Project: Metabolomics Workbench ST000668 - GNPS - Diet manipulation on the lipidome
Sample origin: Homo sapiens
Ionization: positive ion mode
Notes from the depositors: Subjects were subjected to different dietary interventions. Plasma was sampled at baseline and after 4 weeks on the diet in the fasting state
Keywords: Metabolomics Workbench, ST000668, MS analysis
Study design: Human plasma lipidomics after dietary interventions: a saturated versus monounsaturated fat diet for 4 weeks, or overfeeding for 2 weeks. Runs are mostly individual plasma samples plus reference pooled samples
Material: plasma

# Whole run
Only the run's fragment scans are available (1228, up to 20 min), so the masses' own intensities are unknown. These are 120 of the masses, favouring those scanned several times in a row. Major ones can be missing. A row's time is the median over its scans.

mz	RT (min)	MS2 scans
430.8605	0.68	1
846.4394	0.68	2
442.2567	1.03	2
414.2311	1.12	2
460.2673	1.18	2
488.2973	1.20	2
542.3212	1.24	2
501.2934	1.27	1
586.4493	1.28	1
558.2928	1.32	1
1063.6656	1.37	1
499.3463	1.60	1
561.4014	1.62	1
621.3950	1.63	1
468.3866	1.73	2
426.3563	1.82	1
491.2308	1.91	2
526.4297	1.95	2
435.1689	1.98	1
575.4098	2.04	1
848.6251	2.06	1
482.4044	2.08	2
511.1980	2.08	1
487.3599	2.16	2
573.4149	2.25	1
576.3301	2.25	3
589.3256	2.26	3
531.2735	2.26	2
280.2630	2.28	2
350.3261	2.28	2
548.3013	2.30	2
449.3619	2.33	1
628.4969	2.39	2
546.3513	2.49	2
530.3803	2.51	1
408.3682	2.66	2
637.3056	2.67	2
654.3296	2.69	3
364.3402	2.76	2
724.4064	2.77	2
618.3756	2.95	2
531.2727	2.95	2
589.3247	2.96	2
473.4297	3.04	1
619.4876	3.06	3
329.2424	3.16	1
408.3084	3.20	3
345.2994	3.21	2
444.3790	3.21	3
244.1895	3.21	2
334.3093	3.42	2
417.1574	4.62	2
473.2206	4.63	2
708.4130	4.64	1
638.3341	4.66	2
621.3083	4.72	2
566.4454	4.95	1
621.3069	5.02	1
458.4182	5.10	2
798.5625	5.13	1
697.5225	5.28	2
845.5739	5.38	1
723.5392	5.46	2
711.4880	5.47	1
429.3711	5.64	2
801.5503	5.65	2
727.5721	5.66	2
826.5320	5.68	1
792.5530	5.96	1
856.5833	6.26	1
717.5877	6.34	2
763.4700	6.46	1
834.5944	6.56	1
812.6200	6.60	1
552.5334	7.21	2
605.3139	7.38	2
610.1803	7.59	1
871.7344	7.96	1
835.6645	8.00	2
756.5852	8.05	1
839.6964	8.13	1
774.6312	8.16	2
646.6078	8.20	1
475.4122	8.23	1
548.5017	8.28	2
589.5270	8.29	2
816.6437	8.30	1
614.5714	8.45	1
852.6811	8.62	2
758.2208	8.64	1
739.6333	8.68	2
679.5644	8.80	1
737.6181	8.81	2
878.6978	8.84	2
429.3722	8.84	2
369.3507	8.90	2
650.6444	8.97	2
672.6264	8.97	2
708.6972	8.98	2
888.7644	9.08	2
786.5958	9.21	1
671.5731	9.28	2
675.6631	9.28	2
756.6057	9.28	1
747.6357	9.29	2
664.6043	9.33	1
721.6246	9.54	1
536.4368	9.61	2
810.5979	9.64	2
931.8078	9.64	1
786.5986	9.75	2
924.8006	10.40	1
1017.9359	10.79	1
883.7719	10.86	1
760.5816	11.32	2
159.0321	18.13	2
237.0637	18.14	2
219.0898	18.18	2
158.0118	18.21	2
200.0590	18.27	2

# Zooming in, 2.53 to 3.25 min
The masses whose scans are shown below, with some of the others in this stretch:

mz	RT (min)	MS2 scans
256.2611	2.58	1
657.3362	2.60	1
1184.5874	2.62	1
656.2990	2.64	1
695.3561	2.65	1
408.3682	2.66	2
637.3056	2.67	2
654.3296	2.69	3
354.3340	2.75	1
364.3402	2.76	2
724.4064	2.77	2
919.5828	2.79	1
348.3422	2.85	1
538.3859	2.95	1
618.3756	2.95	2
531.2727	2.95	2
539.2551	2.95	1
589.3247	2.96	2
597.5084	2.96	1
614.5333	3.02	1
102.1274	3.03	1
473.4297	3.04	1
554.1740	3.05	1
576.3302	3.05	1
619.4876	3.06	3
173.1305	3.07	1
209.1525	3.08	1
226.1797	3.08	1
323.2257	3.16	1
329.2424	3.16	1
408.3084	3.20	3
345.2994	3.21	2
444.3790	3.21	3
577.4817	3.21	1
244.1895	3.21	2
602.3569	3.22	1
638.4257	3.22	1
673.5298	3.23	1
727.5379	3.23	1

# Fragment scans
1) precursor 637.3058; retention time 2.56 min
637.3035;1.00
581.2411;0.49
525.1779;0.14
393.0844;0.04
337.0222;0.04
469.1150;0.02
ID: Tentative composition C33H51O8P2+. This ion alone may not settle the call.
Peak assignments: 337.0222 = C11H15O8P2+; 393.0844 = C15H23O8P2+; 469.1150 = C21H27O8P2+ (loss of C12H24); 525.1779 = C25H35O8P2+ (loss of C8H16); 581.2411 = C29H43O8P2+ (loss of C4H8); 637.3035 = C33H51O8P2+ precursor

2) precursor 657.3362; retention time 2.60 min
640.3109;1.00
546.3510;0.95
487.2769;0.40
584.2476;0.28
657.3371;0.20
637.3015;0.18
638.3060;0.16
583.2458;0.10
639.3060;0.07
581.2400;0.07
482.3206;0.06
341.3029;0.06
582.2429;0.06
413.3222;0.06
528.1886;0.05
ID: Precursor loses NH3 to 640.3109. Candidate ion formulas, none certain: C39H44F3N4O2+, score 0.11.

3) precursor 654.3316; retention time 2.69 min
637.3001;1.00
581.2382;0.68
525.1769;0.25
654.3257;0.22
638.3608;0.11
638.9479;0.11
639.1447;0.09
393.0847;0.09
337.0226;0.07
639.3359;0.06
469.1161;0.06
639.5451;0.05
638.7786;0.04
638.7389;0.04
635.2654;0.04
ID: Tentatively CC(C)(C)c1ccc(OP2(=O)OCC3(CO2)COP(=O)(Oc2ccc(C(C)(C)C)cc2C(C)(C)C)OC3)c(C(C)(C)C)c1 (C33H50O8P2, [M+NH4]+).
Chance of each structure for C33H50O8P2 [M+NH4]+: CC(C)(C)c1ccc(OP2(=O)OCC3(CO2)COP(=O)(Oc2ccc(C(C)(C)C)cc2C(C)(C)C)OC3)c(C(C)(C)C)c1 (0.62); other (0.38)
Peak assignments: 337.0226 = C11H15O8P2+; 393.0847 = C15H23O8P2+; 469.1161 = C21H27O8P2+ (loss of C12H27N); 525.1769 = C25H35O8P2+ (loss of C8H19N); 581.2382 = C29H43O8P2+ (loss of C4H11N); 637.3001 = C33H51O8P2+ (loss of NH3); 654.3257 = C33H54NO8P2+ precursor

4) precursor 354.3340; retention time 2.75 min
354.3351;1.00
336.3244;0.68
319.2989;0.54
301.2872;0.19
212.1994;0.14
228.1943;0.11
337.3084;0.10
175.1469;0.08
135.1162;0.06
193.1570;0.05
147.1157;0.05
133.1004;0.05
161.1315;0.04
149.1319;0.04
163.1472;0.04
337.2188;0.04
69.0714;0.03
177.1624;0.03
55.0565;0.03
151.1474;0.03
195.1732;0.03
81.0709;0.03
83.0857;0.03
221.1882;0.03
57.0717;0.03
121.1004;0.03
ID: The ion is C22H44NO2+.
Peak assignments: 83.0857 = C6H11+; 121.1004 = C9H13+; 133.1004 = C10H13+; 135.1162 = C10H15+; 147.1157 = C11H15+; 149.1319 = C11H17+; 151.1474 = C11H19+; 161.1315 = C12H17+; 163.1472 = C12H19+; 175.1469 = C13H19+; 177.1624 = C13H21+; 193.1570 = C13H21O+; 195.1732 = C13H23O+ (loss of C9H21NO); 212.1994 = C13H26NO+ (loss of C9H18O); 228.1943 = C13H26NO2+ (loss of C9H18); 301.2872 = C22H37+ (loss of 2 H2O + NH3); 319.2989 = C22H39O+ (loss of H2O + NH3); 336.3244 = C22H42NO+ (loss of H2O); 337.3084 = C22H41O2+ (loss of NH3); 354.3351 = C22H44NO2+ precursor

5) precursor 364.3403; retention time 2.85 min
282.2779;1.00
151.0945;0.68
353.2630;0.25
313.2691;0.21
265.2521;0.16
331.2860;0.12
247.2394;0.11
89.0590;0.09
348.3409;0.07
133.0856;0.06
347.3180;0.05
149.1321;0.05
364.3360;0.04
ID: The ion is C20H46NO4+. This scan alone may not settle the call. Much of the strong signal is not assigned to this ion.

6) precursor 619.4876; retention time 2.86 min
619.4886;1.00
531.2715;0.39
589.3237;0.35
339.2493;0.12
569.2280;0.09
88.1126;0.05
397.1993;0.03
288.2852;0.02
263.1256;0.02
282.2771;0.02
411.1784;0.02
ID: Tentative composition C36H68NaO6+. This ion alone may not settle the call.

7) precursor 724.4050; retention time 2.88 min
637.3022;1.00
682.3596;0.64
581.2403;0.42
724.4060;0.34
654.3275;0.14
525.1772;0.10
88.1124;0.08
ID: Precursor loses C3H6 to 682.3596. By mass alone: 88.1124 C5H14N+. Candidate ion formulas, none certain: C41H58NO10+, score 0.25.

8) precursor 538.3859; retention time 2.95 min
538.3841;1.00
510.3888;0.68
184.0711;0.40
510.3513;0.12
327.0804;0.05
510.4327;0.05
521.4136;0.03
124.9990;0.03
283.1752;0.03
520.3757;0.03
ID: lysophosphatidylcholine; LPC 19:0; C27H56NO7P; [M+H]+. Branching and the place of the chain on the backbone are not determined.
Peak assignments: 124.9990 = C2H6O4P+; 510.3513 = C25H53NO7P+ (loss of C2H4); 510.3888 = C26H57NO6P+ (loss of CO); 520.3757 = C27H55NO6P+ (loss of H2O); 538.3841 = C27H57NO7P+ precursor

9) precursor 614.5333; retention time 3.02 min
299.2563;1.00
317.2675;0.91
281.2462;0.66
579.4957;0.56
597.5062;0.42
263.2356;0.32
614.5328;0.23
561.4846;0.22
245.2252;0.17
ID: The ion is C36H72NO6+.
Peak assignments: 245.2252 = C18H29+; 263.2356 = C18H31O+; 281.2462 = C18H33O2+; 299.2563 = C18H35O3+; 317.2675 = C18H37O4+; 561.4846 = C36H65O4+ (loss of 2 H2O + NH3); 579.4957 = C36H67O5+ (loss of H2O + NH3); 597.5062 = C36H69O6+ (loss of NH3); 614.5328 = C36H72NO6+ precursor

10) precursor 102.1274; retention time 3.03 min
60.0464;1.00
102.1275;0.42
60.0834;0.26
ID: Tentative composition C6H16N+. Much of the strong signal is not assigned to this ion.

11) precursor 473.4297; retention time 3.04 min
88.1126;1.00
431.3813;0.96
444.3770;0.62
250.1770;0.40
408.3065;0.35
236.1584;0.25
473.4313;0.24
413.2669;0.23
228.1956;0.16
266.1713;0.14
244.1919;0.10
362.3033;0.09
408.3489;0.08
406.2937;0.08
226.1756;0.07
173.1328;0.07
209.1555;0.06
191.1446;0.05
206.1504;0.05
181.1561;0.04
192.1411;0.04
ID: Precursor loses C3H6 to 431.3813. By mass alone: 173.1328 C13H17+, 88.1126 C5H14N+.

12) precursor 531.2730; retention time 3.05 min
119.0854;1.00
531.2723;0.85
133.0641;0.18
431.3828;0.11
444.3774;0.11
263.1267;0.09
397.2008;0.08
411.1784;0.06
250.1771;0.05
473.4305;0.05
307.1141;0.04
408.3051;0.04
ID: Tentative composition C33H39O6+. This ion alone may not settle the call.
Peak assignments: 119.0854 = C9H11+; 133.0641 = C9H9O+; 263.1267 = C15H19O4+; 397.2008 = C24H29O5+ (loss of C9H10O); 411.1784 = C24H27O6+ (loss of C9H12); 531.2723 = C33H39O6+ precursor

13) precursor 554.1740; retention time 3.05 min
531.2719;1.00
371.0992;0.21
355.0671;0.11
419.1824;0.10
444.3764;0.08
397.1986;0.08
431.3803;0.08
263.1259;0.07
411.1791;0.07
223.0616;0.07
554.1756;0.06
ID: Tentative composition C26H30FN3NaO6S+. This scan alone may not settle the call.

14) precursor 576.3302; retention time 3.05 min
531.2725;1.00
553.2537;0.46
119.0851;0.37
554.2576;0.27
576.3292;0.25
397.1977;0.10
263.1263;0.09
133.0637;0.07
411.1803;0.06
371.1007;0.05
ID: Precursor loses C2H7N to 531.2725. By mass alone: 119.0851 C9H11+.

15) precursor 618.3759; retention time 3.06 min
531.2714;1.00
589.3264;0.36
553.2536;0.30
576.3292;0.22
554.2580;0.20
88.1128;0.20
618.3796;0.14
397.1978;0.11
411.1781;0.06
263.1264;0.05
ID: Precursor loses C3H6 to 576.3292. By mass alone: 88.1128 C5H14N+.

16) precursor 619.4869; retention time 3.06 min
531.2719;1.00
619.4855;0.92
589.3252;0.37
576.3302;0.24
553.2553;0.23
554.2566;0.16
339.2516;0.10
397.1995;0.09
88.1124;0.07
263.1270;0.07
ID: Tentative composition C36H68NaO6+. This ion alone may not settle the call. Much of the strong signal is not assigned to this ion.

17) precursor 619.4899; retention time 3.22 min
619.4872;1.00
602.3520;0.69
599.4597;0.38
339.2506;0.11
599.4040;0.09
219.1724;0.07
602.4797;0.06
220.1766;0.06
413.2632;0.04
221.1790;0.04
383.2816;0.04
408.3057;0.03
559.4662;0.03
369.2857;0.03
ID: Tentative composition C36H68NaO6+. This ion alone may not settle the call.

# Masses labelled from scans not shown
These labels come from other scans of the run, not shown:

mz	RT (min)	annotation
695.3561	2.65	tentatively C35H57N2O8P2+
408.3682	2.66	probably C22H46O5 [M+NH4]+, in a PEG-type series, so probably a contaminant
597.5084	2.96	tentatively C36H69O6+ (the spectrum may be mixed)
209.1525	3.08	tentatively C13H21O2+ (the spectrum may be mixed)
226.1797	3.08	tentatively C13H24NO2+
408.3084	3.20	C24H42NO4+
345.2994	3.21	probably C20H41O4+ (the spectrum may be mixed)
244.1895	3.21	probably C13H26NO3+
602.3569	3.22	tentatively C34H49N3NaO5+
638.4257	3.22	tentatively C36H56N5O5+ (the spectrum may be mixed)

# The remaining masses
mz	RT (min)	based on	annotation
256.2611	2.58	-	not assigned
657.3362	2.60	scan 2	not assigned
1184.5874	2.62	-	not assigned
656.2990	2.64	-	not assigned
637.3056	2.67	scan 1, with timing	probably [M+H]+ of the molecule that gives 654.3296 (C33H50O8P2), usually a lab contaminant
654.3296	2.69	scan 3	tentatively CC(C)(C)c1ccc(OP2(=O)OCC3(CO2)COP(=O)(Oc2ccc(C(C)(C)C)cc2C(C)(C)C)OC3)c(C(C)(C)C)c1, C33H50O8P2 [M+NH4]+, usually a lab contaminant
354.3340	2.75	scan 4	C22H44NO2+
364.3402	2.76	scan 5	probably C20H46NO4+ (the spectrum may be mixed), in a PEG-type series, so probably a contaminant
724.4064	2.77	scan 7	not assigned
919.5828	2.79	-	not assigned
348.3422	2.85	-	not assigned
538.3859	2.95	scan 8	LPC 19:0, C27H56NO7P [M+H]+
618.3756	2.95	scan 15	not assigned
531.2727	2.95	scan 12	tentatively C33H39O6+
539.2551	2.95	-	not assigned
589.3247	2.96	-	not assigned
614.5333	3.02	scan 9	C36H72NO6+
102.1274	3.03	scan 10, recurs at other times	tentatively C6H16N+ (the spectrum may be mixed) (perhaps background, or a peak's tail)
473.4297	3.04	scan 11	not assigned
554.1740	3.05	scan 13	tentatively C26H30FN3NaO6S+
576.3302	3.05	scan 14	not assigned
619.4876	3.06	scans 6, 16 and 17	tentatively C36H68NaO6+
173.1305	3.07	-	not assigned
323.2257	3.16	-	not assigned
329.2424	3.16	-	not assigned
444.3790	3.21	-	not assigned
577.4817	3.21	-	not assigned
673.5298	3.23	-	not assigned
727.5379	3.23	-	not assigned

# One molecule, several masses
- At 2.69 min, 2 masses probably come from one molecule, tentatively CC(C)(C)c1ccc(OP2(=O)OCC3(CO2)COP(=O)(Oc2ccc(C(C)(C)C)cc2C(C)(C)C)OC3)c(C(C)(C)C)c1 (C33H50O8P2), usually a lab contaminant: 654.3296 [M+NH4]+ and 637.3056 [M+H]+.